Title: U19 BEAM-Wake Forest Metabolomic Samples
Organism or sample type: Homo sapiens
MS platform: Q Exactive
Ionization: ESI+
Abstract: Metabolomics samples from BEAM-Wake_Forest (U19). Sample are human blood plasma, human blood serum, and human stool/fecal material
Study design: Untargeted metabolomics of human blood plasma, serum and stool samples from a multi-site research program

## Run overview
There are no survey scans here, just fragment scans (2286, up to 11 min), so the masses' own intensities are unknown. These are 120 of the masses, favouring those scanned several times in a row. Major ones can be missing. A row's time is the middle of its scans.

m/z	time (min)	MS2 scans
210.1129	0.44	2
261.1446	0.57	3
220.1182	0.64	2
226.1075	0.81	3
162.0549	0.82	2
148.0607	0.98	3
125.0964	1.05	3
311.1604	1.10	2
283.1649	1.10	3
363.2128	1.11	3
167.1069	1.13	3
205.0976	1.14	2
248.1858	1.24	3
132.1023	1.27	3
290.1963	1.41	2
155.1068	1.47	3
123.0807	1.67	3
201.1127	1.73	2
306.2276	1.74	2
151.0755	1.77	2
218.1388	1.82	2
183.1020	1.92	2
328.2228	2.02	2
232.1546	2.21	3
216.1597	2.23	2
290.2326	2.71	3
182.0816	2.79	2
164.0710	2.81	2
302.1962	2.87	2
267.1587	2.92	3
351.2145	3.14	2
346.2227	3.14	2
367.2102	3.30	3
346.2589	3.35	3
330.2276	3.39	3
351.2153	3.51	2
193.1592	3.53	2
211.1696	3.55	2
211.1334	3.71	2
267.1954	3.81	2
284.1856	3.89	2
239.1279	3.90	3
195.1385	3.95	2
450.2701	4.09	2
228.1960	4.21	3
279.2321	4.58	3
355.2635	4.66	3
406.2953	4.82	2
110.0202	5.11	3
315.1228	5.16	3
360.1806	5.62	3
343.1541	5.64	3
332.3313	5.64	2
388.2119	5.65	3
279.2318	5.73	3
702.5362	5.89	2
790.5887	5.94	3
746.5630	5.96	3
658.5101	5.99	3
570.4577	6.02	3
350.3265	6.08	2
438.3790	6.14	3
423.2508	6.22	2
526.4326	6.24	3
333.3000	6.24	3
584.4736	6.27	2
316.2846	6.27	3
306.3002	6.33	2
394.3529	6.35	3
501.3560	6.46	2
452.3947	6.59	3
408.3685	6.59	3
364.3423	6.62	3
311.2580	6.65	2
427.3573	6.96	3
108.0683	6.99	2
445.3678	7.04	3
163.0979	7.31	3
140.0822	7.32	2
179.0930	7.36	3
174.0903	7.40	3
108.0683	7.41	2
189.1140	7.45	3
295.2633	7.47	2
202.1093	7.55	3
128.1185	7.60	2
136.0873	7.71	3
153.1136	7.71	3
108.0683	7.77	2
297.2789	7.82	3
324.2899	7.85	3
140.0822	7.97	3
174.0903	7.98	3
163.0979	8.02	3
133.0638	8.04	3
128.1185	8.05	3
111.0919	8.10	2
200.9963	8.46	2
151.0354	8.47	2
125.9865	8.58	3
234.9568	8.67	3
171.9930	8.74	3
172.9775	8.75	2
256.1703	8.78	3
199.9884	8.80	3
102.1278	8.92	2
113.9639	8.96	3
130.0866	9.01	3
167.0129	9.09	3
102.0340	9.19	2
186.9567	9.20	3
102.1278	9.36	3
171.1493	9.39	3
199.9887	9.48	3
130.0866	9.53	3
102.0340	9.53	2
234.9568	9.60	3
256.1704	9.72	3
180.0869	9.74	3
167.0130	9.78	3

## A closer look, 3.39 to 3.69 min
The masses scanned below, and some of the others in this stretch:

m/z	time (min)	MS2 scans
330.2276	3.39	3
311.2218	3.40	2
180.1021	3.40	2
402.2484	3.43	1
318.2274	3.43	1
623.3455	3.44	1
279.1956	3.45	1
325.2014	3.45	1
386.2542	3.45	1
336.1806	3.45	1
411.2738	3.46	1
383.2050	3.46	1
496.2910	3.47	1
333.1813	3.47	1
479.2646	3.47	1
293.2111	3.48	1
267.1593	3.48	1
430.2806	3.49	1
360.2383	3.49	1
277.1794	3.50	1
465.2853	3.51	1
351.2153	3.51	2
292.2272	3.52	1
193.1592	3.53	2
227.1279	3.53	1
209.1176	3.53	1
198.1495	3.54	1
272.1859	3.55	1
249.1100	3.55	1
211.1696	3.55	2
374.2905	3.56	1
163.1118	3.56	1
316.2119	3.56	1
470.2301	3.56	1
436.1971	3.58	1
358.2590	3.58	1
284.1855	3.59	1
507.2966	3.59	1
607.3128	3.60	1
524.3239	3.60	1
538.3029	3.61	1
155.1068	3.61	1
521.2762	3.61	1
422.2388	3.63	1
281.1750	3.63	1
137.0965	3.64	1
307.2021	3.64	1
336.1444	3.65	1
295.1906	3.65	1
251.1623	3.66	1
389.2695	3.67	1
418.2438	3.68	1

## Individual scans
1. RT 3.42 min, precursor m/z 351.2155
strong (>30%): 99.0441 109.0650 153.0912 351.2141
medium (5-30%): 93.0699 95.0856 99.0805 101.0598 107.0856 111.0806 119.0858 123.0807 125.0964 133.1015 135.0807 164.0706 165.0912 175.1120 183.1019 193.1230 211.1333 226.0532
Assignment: By mass alone: 135.0807 C9H11O+, 133.1015 C10H13+, 125.0964 C8H13O+, 123.0807 C8H11O+, 119.0858 C9H11+, 111.0806 C7H11O+, 109.0650 C7H9O+, 107.0856 C8H11+, 101.0598 C5H9O2+, 99.0805 C6H11O+, 99.0441 C5H7O2+, 95.0856 C7H11+, 93.0699 C7H9+. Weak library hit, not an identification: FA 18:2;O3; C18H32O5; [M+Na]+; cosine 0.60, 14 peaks.

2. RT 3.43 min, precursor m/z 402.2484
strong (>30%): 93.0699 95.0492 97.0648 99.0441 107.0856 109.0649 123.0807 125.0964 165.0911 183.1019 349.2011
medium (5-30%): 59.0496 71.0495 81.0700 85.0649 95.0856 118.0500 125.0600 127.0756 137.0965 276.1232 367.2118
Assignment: Composition C20H36NO7+; not identified further. Estimated probability 1.00.
Assigned peaks:
- 367.2118 C20H31O6+
- 349.2011 C20H29O5+
- 183.1019 C10H15O3+
- 165.0911 C10H13O2+
- 137.0965 C9H13O+
- 127.0756 C7H11O2+
- 125.0964 C8H13O+
- 125.0600 C7H9O2+
- 123.0807 C8H11O+
- 109.0649 C7H9O+
- 107.0856 C8H11+
- 99.0441 C5H7O2+
- 97.0648 C6H9O+
- 95.0856 C7H11+
- 95.0492 C6H7O+
- 93.0699 C7H9+
- 85.0649 C5H9O+
- 81.0700 C6H9+
- 71.0495 C4H7O+
- 59.0496 C3H7O+

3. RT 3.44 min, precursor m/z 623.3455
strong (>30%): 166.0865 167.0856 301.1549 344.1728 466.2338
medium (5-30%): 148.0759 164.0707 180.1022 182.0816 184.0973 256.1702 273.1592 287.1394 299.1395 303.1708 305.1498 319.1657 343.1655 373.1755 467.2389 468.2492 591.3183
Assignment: Tentative composition C34H47N4O7+. Estimated probability 0.63.
Assigned peaks:
- 591.3183 C33H43N4O6+
- 468.2492 C26H34N3O5+
- 466.2338 C26H32N3O5+
- 373.1755 C20H25N2O5+
- 344.1728 C19H24N2O4+•
- 343.1655 C19H23N2O4+
- 319.1657 C17H23N2O4+
- 305.1498 C16H21N2O4+
- 303.1708 C17H23N2O3+
- 301.1549 C17H21N2O3+
- 299.1395 C17H19N2O3+
- 287.1394 C16H19N2O3+
- 273.1592 C16H21N2O2+
- 256.1702 C17H22NO+
- 184.0973 C9H14NO3+
- 182.0816 C9H12NO3+
- 180.1022 C10H14NO2+
- 167.0856 C13H11+
- 166.0865 C9H12NO2+
- 164.0707 C9H10NO2+
- 148.0759 C9H10NO+

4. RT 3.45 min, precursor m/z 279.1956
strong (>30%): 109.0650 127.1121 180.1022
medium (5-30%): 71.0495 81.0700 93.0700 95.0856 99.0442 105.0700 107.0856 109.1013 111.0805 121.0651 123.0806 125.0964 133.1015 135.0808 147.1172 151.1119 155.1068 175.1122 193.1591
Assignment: Composition C17H27O3+; not identified further. Estimated probability 0.99.
Assigned peaks:
- 193.1591 C13H21O+
- 175.1122 C12H15O+
- 155.1068 C9H15O2+
- 151.1119 C10H15O+
- 147.1172 C11H15+
- 135.0808 C9H11O+
- 133.1015 C10H13+
- 127.1121 C8H15O+
- 125.0964 C8H13O+
- 123.0806 C8H11O+
- 121.0651 C8H9O+
- 111.0805 C7H11O+
- 109.1013 C8H13+
- 109.0650 C7H9O+
- 107.0856 C8H11+
- 105.0700 C8H9+
- 99.0442 C5H7O2+
- 95.0856 C7H11+
- 93.0700 C7H9+
- 81.0700 C6H9+
- 71.0495 C4H7O+

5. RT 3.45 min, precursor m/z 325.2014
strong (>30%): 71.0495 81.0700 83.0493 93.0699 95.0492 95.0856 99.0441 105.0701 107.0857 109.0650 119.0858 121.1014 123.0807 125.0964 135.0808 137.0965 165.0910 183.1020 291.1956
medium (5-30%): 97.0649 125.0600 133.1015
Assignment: Composition C18H29O5+; not identified further. Estimated probability 0.93.
Assigned peaks:
- 183.1020 C10H15O3+
- 165.0910 C10H13O2+
- 137.0965 C9H13O+
- 135.0808 C9H11O+
- 133.1015 C10H13+
- 125.0964 C8H13O+
- 125.0600 C7H9O2+
- 123.0807 C8H11O+
- 119.0858 C9H11+
- 109.0650 C7H9O+
- 107.0857 C8H11+
- 105.0701 C8H9+
- 99.0441 C5H7O2+
- 97.0649 C6H9O+
- 95.0856 C7H11+
- 95.0492 C6H7O+
- 93.0699 C7H9+
- 83.0493 C5H7O+
- 81.0700 C6H9+
- 71.0495 C4H7O+

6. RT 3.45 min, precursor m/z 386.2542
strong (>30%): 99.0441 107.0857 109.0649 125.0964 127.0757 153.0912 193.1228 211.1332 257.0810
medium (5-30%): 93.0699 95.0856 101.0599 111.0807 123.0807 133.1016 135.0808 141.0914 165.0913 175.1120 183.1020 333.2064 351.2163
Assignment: Ion C20H36NO6+, likely [M+NH4]+ of C20H32O6; structure open. Estimated probability 0.97.
Assigned peaks:
- 351.2163 C20H31O5+
- 333.2064 C20H29O4+
- 211.1332 C12H19O3+
- 193.1228 C12H17O2+
- 183.1020 C10H15O3+
- 175.1120 C12H15O+
- 165.0913 C10H13O2+
- 153.0912 C9H13O2+
- 141.0914 C8H13O2+
- 135.0808 C9H11O+
- 133.1016 C10H13+
- 127.0757 C7H11O2+
- 125.0964 C8H13O+
- 123.0807 C8H11O+
- 111.0807 C7H11O+
- 109.0649 C7H9O+
- 107.0857 C8H11+
- 101.0599 C5H9O2+
- 99.0441 C5H7O2+
- 95.0856 C7H11+
- 93.0699 C7H9+

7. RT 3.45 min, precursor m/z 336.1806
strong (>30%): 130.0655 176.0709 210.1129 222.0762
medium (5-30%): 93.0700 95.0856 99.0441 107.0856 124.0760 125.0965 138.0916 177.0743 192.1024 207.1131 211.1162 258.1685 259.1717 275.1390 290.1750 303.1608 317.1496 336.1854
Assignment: Composition C18H26NO5+; not identified further. Estimated probability 0.97.
Assigned peaks:
- 290.1750 C17H24NO3+
- 222.0762 C11H12NO4+
- 210.1129 C11H16NO3+
- 192.1024 C11H14NO2+
- 176.0709 C10H10NO2+
- 138.0916 C8H12NO+
- 130.0655 C9H8N+
- 125.0965 C8H13O+
- 124.0760 C7H10NO+
- 107.0856 C8H11+
- 99.0441 C5H7O2+
- 95.0856 C7H11+
- 93.0700 C7H9+

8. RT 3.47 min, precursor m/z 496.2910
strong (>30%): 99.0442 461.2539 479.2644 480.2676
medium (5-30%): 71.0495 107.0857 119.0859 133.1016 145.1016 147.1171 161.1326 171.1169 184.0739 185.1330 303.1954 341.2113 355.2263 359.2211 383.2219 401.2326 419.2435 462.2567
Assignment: Ion C26H42NO8+, likely [M+NH4]+ of C26H38O8; structure open. Estimated probability 0.99.
Assigned peaks:
- 479.2644 C26H39O8+
- 461.2539 C26H37O7+
- 419.2435 C24H35O6+
- 401.2326 C24H33O5+
- 383.2219 C24H31O4+
- 359.2211 C22H31O4+
- 355.2263 C23H31O3+
- 303.1954 C19H27O3+
- 185.1330 C14H17+
- 171.1169 C13H15+
- 161.1326 C12H17+
- 147.1171 C11H15+
- 145.1016 C11H13+
- 133.1016 C10H13+
- 119.0859 C9H11+
- 107.0857 C8H11+
- 99.0442 C5H7O2+
- 71.0495 C4H7O+

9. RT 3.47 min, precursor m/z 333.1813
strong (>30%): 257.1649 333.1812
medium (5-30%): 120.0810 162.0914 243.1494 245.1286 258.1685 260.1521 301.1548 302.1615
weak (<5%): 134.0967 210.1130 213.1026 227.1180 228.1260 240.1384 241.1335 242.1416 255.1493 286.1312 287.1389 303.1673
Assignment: Ion C18H25N2O4+, likely [M+H]+ of C18H24N2O4; structure open. Estimated probability 0.98.
Assigned peaks:
- 333.1812 C18H25N2O4+ (precursor)
- 301.1548 C17H21N2O3+
- 257.1649 C16H21N2O+
- 245.1286 C14H17N2O2+
- 243.1494 C15H19N2O+
- 227.1180 C14H15N2O+
- 210.1130 C11H16NO3+
- 162.0914 C10H12NO+
- 120.0810 C8H10N+

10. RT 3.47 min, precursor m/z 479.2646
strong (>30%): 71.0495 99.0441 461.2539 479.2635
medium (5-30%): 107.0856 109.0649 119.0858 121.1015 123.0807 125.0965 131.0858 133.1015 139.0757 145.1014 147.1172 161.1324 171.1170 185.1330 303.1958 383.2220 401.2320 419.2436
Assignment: Comes out with scan 8, and together they fit one molecule, C26H38O8, as [M+NH4]+ there and [M+H]+ here. That would make the ion C26H39O8+.
Assigned peaks:
- 479.2635 C26H39O8+ (precursor)
- 461.2539 C26H37O7+
- 419.2436 C24H35O6+
- 401.2320 C24H33O5+
- 383.2220 C24H31O4+
- 303.1958 C19H27O3+
- 185.1330 C14H17+
- 171.1170 C13H15+
- 161.1324 C12H17+
- 147.1172 C11H15+
- 145.1014 C11H13+
- 139.0757 C8H11O2+
- 133.1015 C10H13+
- 131.0858 C10H11+
- 125.0965 C8H13O+
- 123.0807 C8H11O+
- 119.0858 C9H11+
- 109.0649 C7H9O+
- 107.0856 C8H11+
- 99.0441 C5H7O2+
- 71.0495 C4H7O+

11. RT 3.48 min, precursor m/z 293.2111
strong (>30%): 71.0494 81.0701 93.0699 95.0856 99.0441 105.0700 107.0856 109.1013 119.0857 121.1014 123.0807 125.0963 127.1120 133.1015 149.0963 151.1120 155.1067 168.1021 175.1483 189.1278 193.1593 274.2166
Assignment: Composition C18H29O3+; not identified further. Estimated probability 1.00.
Assigned peaks:
- 193.1593 C13H21O+
- 189.1278 C13H17O+
- 175.1483 C13H19+
- 155.1067 C9H15O2+
- 151.1120 C10H15O+
- 149.0963 C10H13O+
- 133.1015 C10H13+
- 127.1120 C8H15O+
- 125.0963 C8H13O+
- 123.0807 C8H11O+
- 119.0857 C9H11+
- 109.1013 C8H13+
- 107.0856 C8H11+
- 105.0700 C8H9+
- 99.0441 C5H7O2+
- 95.0856 C7H11+
- 93.0699 C7H9+
- 81.0701 C6H9+
- 71.0494 C4H7O+

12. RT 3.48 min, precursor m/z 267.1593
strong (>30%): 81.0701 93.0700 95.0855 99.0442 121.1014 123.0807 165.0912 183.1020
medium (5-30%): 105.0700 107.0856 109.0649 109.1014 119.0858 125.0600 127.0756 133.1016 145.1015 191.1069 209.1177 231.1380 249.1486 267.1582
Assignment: Composition C15H23O4+; not identified further. Estimated probability 1.00.
Assigned peaks:
- 267.1582 C15H23O4+ (precursor)
- 249.1486 C15H21O3+
- 231.1380 C15H19O2+
- 209.1177 C12H17O3+
- 191.1069 C12H15O2+
- 183.1020 C10H15O3+
- 165.0912 C10H13O2+
- 145.1015 C11H13+
- 133.1016 C10H13+
- 127.0756 C7H11O2+
- 125.0600 C7H9O2+
- 123.0807 C8H11O+
- 119.0858 C9H11+
- 109.1014 C8H13+
- 109.0649 C7H9O+
- 107.0856 C8H11+
- 105.0700 C8H9+
- 99.0442 C5H7O2+
- 95.0855 C7H11+
- 93.0700 C7H9+
- 81.0701 C6H9+

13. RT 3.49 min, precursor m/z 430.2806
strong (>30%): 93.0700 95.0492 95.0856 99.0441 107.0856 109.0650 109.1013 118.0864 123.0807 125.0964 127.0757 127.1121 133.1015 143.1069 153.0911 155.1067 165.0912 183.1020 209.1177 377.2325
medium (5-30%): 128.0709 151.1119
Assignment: Composition C22H40NO7+; not identified further. This scan alone may not settle the call. Estimated probability 0.96.
Assigned peaks:
- 377.2325 C22H33O5+
- 209.1177 C12H17O3+
- 183.1020 C10H15O3+
- 165.0912 C10H13O2+
- 155.1067 C9H15O2+
- 153.0911 C9H13O2+
- 151.1119 C10H15O+
- 143.1069 C8H15O2+
- 133.1015 C10H13+
- 127.1121 C8H15O+
- 127.0757 C7H11O2+
- 125.0964 C8H13O+
- 123.0807 C8H11O+
- 109.1013 C8H13+
- 109.0650 C7H9O+
- 107.0856 C8H11+
- 99.0441 C5H7O2+
- 95.0856 C7H11+
- 95.0492 C6H7O+
- 93.0700 C7H9+

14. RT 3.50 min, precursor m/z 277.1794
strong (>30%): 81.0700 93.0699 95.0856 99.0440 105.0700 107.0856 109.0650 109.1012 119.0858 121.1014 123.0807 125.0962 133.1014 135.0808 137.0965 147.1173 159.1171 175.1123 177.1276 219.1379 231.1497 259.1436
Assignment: Composition C17H25O3+; not identified further. Estimated probability 0.99.
Assigned peaks:
- 219.1379 C14H19O2+
- 177.1276 C12H17O+
- 175.1123 C12H15O+
- 159.1171 C12H15+
- 147.1173 C11H15+
- 137.0965 C9H13O+
- 135.0808 C9H11O+
- 133.1014 C10H13+
- 125.0962 C8H13O+
- 123.0807 C8H11O+
- 119.0858 C9H11+
- 109.1012 C8H13+
- 109.0650 C7H9O+
- 107.0856 C8H11+
- 105.0700 C8H9+
- 99.0440 C5H7O2+
- 95.0856 C7H11+
- 93.0699 C7H9+
- 81.0700 C6H9+

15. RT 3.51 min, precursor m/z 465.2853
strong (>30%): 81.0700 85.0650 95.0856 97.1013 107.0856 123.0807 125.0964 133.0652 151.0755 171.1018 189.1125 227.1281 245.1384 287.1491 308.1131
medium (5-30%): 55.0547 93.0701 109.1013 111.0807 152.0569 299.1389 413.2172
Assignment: Ranked ion formulas (unconfirmed): C26H41O7+, score 0.75. Under C26H41O7+: fragment formulas: 287.1491 C14H23O6+, 245.1384 C12H21O5+, 227.1281 C12H19O4+, 189.1125 C9H17O4+, 171.1018 C9H15O3+, 151.0755 C9H11O2+, 133.0652 C9H9O+, 125.0964 C8H13O+, 123.0807 C8H11O+, 111.0807 C7H11O+, 109.1013 C8H13+, 107.0856 C8H11+, 97.1013 C7H13+, 95.0856 C7H11+, 93.0701 C7H9+, 85.0650 C5H9O+, 81.0700 C6H9+, 55.0547 C4H7+.

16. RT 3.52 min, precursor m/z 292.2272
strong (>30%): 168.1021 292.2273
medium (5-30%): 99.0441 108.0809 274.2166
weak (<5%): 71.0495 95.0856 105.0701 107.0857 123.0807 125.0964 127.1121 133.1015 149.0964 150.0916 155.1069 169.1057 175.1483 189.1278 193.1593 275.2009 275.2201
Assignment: Composition C18H30NO2+; not identified further. Estimated probability 0.98.
Assigned peaks:
- 292.2273 C18H30NO2+ (precursor)
- 275.2009 C18H27O2+
- 274.2166 C18H28NO+
- 193.1593 C13H21O+
- 189.1278 C13H17O+
- 175.1483 C13H19+
- 168.1021 C9H14NO2+
- 155.1069 C9H15O2+
- 150.0916 C9H12NO+
- 149.0964 C10H13O+
- 133.1015 C10H13+
- 127.1121 C8H15O+
- 125.0964 C8H13O+
- 123.0807 C8H11O+
- 108.0809 C7H10N+
- 107.0857 C8H11+
- 105.0701 C8H9+
- 99.0441 C5H7O2+
- 95.0856 C7H11+
- 71.0495 C4H7O+

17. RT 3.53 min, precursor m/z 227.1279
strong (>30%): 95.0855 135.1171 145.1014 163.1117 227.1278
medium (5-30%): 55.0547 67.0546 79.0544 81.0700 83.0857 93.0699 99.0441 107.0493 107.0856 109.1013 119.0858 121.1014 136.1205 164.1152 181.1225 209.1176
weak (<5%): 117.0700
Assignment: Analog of Dihydroactinidiolide (CC1(C)CCCC2(C)OC(=O)C=C12); mass difference +46.0055, +CH2O2. That gives C12H18O4 ([M+H]+). The link is tentative.
Assigned peaks:
- 227.1278 C12H19O4+ (precursor)
- 209.1176 C12H17O3+
- 181.1225 C11H17O2+
- 163.1117 C11H15O+
- 145.1014 C11H13+
- 135.1171 C10H15+
- 119.0858 C9H11+
- 117.0700 C9H9+
- 109.1013 C8H13+
- 107.0856 C8H11+
- 107.0493 C7H7O+
- 99.0441 C5H7O2+
- 95.0855 C7H11+
- 93.0699 C7H9+
- 81.0700 C6H9+
- 79.0544 C6H7+
- 67.0546 C5H7+
- 55.0547 C4H7+

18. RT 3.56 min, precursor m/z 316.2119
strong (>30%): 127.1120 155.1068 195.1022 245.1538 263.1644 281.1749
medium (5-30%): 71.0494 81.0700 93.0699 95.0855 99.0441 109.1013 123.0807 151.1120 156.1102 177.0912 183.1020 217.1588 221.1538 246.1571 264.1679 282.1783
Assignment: Ion C16H30NO5+, likely [M+NH4]+ of C16H26O5; structure open. Estimated probability 0.98.
Assigned peaks:
- 281.1749 C16H25O4+
- 263.1644 C16H23O3+
- 245.1538 C16H21O2+
- 221.1538 C14H21O2+
- 217.1588 C15H21O+
- 183.1020 C10H15O3+
- 155.1068 C9H15O2+
- 151.1120 C10H15O+
- 127.1120 C8H15O+
- 123.0807 C8H11O+
- 109.1013 C8H13+
- 99.0441 C5H7O2+
- 95.0855 C7H11+
- 93.0699 C7H9+
- 81.0700 C6H9+
- 71.0494 C4H7O+

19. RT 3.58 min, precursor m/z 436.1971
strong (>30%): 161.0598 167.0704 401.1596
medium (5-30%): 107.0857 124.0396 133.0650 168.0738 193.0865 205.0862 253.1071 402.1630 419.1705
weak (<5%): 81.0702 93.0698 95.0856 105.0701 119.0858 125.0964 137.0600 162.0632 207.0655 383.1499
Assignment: Ion C22H30NO8+, likely [M+NH4]+ of C22H26O8; structure open. Estimated probability 0.98. Likely class: Furanoid lignans.
Assigned peaks:
- 419.1705 C22H27O8+
- 401.1596 C22H25O7+
- 383.1499 C22H23O6+
- 253.1071 C13H17O5+
- 207.0655 C11H11O4+
- 205.0862 C12H13O3+
- 193.0865 C11H13O3+
- 167.0704 C9H11O3+
- 161.0598 C10H9O2+
- 137.0600 C8H9O2+
- 133.0650 C9H9O+
- 125.0964 C8H13O+
- 107.0857 C8H11+
- 105.0701 C8H9+
- 95.0856 C7H11+
Structure candidates for C22H26O8 [M+NH4]+, most likely first:
- 0.15 3,4-bis[(4-hydroxy-3,5-dimethoxyphenyl)methyl]oxolan-2-one, COc1cc(CC2COC(=O)C2Cc2cc(OC)c(O)c(OC)c2)cc(OC)c1O (in silico)
- 0.85 other

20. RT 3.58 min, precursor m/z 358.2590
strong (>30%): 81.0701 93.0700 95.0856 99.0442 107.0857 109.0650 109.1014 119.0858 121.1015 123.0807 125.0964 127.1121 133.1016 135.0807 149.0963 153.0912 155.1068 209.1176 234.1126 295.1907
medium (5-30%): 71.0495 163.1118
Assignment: Ion C19H36NO5+, likely [M+NH4]+ of C19H32O5; structure open. This scan alone may not settle the call. Estimated probability 0.71.
Assigned peaks:
- 295.1907 C17H27O4+
- 163.1118 C11H15O+
- 155.1068 C9H15O2+
- 153.0912 C9H13O2+
- 149.0963 C10H13O+
- 135.0807 C9H11O+
- 133.1016 C10H13+
- 127.1121 C8H15O+
- 125.0964 C8H13O+
- 123.0807 C8H11O+
- 119.0858 C9H11+
- 109.1014 C8H13+
- 109.0650 C7H9O+
- 107.0857 C8H11+
- 99.0442 C5H7O2+
- 95.0856 C7H11+
- 93.0700 C7H9+
- 81.0701 C6H9+
- 71.0495 C4H7O+

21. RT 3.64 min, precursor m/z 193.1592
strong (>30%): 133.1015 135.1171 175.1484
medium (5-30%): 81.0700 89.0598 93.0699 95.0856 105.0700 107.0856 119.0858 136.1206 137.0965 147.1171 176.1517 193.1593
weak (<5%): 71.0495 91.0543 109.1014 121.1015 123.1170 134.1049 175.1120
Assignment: Ion C13H21O+, likely [M+H]+ of C13H20O; structure open. Estimated probability 0.79.
Assigned peaks:
- 193.1593 C13H21O+ (precursor)
- 175.1484 C13H19+
- 147.1171 C11H15+
- 137.0965 C9H13O+
- 135.1171 C10H15+
- 133.1015 C10H13+
- 123.1170 C9H15+
- 119.0858 C9H11+
- 107.0856 C8H11+
- 105.0700 C8H9+
- 95.0856 C7H11+
- 93.0699 C7H9+
- 81.0700 C6H9+
Structure candidates for C13H20O [M+H]+, most likely first:
- 0.10 Ionone, CC(=O)C=CC1C(C)=CCCC1(C)C
- 0.05 1-(3-methyl-6-prop-1-en-2-ylcyclohex-2-en-1-yl)propan-2-one, C=C(C)C1CCC(C)=CC1CC(C)=O
- 0.04 pseudoionone, CC(=O)C=CC=C(C)CCC=C(C)C
- 0.81 other

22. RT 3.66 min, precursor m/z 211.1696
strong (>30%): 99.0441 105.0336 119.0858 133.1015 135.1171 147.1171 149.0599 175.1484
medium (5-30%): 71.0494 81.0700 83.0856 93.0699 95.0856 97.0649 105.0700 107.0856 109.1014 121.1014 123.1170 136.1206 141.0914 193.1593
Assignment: Ion C13H23O2+, likely [M+H]+ of C13H22O2; structure open. Estimated probability 0.99.
Assigned peaks:
- 193.1593 C13H21O+
- 175.1484 C13H19+
- 147.1171 C11H15+
- 141.0914 C8H13O2+
- 135.1171 C10H15+
- 133.1015 C10H13+
- 123.1170 C9H15+
- 109.1014 C8H13+
- 107.0856 C8H11+
- 105.0700 C8H9+
- 99.0441 C5H7O2+
- 97.0649 C6H9O+
- 95.0856 C7H11+
- 93.0699 C7H9+
- 83.0856 C6H11+
- 81.0700 C6H9+
- 71.0494 C4H7O+

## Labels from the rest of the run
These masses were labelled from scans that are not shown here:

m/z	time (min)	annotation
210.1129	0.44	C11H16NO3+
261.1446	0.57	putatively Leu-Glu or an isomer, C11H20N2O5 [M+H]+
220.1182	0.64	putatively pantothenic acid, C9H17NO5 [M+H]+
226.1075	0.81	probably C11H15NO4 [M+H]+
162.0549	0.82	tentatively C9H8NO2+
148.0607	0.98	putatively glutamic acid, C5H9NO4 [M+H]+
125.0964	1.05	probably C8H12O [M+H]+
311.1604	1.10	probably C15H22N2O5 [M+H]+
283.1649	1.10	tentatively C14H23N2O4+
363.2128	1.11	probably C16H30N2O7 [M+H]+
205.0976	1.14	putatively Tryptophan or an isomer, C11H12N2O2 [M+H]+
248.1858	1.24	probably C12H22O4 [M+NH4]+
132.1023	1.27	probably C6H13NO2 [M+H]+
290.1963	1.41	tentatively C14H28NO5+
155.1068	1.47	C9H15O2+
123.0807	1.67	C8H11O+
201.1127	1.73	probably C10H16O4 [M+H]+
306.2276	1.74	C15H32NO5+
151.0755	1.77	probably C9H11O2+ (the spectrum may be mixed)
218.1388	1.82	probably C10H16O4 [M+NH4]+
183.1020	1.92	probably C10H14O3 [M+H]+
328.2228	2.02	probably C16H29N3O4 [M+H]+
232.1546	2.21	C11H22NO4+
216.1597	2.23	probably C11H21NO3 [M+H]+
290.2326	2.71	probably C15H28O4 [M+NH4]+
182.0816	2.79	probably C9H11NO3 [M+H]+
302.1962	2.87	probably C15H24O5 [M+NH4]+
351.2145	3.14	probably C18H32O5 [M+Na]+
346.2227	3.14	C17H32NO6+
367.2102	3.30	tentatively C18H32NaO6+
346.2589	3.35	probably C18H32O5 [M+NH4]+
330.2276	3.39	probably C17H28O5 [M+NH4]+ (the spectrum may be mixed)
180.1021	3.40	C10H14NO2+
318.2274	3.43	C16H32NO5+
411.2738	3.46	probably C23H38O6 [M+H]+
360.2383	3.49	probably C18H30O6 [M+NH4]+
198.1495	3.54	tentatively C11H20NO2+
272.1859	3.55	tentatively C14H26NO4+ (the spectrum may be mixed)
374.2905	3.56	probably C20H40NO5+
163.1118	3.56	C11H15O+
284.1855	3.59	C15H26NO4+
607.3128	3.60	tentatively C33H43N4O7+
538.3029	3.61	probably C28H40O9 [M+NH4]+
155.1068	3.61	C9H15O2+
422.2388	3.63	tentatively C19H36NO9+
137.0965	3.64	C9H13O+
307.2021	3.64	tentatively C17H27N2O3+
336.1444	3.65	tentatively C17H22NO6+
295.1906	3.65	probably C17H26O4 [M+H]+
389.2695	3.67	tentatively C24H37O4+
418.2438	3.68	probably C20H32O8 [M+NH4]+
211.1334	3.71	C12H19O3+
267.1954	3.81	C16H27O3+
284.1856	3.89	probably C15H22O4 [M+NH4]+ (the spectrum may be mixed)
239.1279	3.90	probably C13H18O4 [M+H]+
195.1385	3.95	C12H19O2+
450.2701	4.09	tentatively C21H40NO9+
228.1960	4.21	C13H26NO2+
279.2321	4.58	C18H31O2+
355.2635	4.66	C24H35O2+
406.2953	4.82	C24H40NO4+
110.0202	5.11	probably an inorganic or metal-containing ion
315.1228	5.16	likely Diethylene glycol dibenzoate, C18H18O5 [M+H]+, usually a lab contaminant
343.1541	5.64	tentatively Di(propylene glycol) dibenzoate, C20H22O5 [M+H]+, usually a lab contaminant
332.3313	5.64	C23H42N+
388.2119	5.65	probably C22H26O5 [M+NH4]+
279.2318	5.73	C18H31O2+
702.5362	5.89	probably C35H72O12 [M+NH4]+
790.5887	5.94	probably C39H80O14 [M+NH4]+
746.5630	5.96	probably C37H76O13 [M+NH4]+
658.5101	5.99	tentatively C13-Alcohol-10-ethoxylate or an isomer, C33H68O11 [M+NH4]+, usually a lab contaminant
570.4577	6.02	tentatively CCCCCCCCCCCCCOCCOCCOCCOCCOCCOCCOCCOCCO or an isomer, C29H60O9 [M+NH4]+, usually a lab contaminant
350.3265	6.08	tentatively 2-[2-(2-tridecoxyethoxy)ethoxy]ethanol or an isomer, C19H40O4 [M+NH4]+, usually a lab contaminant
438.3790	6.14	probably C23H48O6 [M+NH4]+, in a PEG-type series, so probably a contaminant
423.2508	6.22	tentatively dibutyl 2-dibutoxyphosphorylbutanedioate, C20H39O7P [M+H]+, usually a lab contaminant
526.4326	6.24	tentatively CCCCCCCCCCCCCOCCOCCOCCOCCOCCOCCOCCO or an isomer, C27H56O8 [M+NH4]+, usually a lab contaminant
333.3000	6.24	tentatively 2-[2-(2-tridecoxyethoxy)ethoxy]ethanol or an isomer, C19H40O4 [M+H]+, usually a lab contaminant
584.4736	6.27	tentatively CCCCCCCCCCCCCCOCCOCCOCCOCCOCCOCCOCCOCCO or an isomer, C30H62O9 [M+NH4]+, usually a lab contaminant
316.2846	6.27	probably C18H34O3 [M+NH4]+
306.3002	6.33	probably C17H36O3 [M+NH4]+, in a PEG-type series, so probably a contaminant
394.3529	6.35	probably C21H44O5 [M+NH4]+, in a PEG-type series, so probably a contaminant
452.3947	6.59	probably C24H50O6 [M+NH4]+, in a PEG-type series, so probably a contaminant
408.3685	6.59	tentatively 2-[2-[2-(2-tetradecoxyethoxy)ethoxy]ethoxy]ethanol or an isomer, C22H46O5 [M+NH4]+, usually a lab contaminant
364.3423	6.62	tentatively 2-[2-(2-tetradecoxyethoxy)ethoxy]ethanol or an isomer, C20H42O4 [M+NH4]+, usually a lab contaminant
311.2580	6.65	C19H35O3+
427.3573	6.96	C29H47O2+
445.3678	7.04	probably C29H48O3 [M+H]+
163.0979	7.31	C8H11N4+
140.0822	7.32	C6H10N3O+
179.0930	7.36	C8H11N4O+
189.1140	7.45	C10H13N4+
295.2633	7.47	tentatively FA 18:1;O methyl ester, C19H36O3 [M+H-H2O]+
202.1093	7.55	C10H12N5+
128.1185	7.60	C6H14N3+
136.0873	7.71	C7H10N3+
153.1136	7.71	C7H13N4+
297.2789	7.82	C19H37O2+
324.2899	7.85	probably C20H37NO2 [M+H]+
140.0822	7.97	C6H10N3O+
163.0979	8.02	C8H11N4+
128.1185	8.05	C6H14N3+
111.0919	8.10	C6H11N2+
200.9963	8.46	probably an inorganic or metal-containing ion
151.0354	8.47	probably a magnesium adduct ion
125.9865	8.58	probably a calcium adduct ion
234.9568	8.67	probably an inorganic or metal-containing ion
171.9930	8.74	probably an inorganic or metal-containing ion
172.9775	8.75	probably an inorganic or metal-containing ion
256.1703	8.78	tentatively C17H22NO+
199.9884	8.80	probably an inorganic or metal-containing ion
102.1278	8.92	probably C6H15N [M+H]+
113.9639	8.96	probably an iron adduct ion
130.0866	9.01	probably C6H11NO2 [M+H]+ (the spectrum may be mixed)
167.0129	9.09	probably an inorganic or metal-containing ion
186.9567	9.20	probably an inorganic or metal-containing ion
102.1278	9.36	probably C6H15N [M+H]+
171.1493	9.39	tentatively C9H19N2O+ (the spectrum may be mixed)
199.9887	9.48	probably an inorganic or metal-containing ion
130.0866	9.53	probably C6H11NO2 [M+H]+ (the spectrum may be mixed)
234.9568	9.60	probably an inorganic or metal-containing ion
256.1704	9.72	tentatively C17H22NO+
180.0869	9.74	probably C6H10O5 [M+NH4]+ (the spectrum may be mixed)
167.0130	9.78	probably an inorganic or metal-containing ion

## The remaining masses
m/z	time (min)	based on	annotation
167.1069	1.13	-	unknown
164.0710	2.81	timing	probably [M+H-H2O]+ of the molecule that gives 182.0816 (C9H11NO3)
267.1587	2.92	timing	probably [M+H-H2O]+ of the molecule that gives 302.1962 (C15H24O5)
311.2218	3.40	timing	probably [M+H-H2O]+ of the molecule that gives 346.2589 (C18H32O5)
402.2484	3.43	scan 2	C20H36NO7+
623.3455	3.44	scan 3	tentatively C34H47N4O7+
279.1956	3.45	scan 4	C17H27O3+
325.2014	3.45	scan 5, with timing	probably [M+H-H2O]+ of the molecule that gives 360.2383 (C18H30O6)
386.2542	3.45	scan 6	probably C20H32O6 [M+NH4]+
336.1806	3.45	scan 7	C18H26NO5+
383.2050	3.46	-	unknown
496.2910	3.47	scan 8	probably C26H38O8 [M+NH4]+
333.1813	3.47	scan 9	probably C18H24N2O4 [M+H]+
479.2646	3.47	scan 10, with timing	probably [M+H]+ of the molecule that gives 496.2910 (C26H38O8)
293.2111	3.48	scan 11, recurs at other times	C18H29O3+ (perhaps background, or a peak's tail)
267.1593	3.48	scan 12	C15H23O4+
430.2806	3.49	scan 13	probably C22H40NO7+
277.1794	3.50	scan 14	C17H25O3+
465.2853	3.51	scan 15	unknown
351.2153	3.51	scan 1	unknown
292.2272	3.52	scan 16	C18H30NO2+
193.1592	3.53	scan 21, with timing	probably [M+H-H2O]+ of the molecule that gives 211.1696 (C13H22O2)
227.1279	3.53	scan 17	probably C12H18O4 [M+H]+
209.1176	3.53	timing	probably [M+H-H2O]+ of the molecule that gives 227.1279 (C12H18O4)
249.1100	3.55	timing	probably [M+Na]+ of the molecule that gives 227.1279 (C12H18O4)
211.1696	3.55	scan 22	probably C13H22O2 [M+H]+
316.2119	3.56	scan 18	probably C16H26O5 [M+NH4]+
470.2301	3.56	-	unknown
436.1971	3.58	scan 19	probably C22H26O8 [M+NH4]+
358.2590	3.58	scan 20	probably C19H32O5 [M+NH4]+
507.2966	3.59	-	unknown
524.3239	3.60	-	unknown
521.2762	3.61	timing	probably [M+H]+ of the molecule that gives 538.3029 (C28H40O9)
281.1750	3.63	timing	probably [M+H-H2O]+ of the molecule that gives 316.2119 (C16H26O5)
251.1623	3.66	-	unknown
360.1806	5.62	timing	probably [M+NH4]+ of the molecule that gives 343.1541 (tentatively Di(propylene glycol) dibenzoate), usually a lab contaminant
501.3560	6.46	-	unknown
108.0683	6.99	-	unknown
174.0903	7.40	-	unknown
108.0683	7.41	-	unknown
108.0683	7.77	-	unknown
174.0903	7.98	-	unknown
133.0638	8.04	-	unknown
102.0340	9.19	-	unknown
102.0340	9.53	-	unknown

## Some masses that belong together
- At 2.79 min, 2 masses probably come from one molecule, C9H11NO3: 182.0816 [M+H]+ and 164.0710 [M+H-H2O]+.
- At 2.87 min, 2 masses probably come from one molecule, C15H24O5: 302.1962 [M+NH4]+ and 267.1587 [M+H-H2O]+.
- At 3.35 min, 2 masses probably come from one molecule, C18H32O5: 346.2589 [M+NH4]+ and 311.2218 [M+H-H2O]+.
- At 3.47 min, 2 masses probably come from one molecule, C26H38O8: 496.2910 [M+NH4]+ and 479.2646 [M+H]+.
- At 3.49 min, 2 masses probably come from one molecule, C18H30O6: 360.2383 [M+NH4]+ and 325.2014 [M+H-H2O]+.
- At 3.53 min, 3 masses probably come from one molecule, C12H18O4: 227.1279 [M+H]+, 249.1100 [M+Na]+ and 209.1176 [M+H-H2O]+.
- At 3.55 min, 2 masses probably come from one molecule, C13H22O2: 211.1696 [M+H]+ and 193.1592 [M+H-H2O]+.
- At 3.56 min, 2 masses probably come from one molecule, C16H26O5: 316.2119 [M+NH4]+ and 281.1750 [M+H-H2O]+.
- At 3.61 min, 2 masses probably come from one molecule, C28H40O9: 538.3029 [M+NH4]+ and 521.2762 [M+H]+.
- At 5.64 min, 2 masses probably come from one molecule, tentatively Di(propylene glycol) dibenzoate (C20H22O5), usually a lab contaminant: 343.1541 [M+H]+ and 360.1806 [M+NH4]+.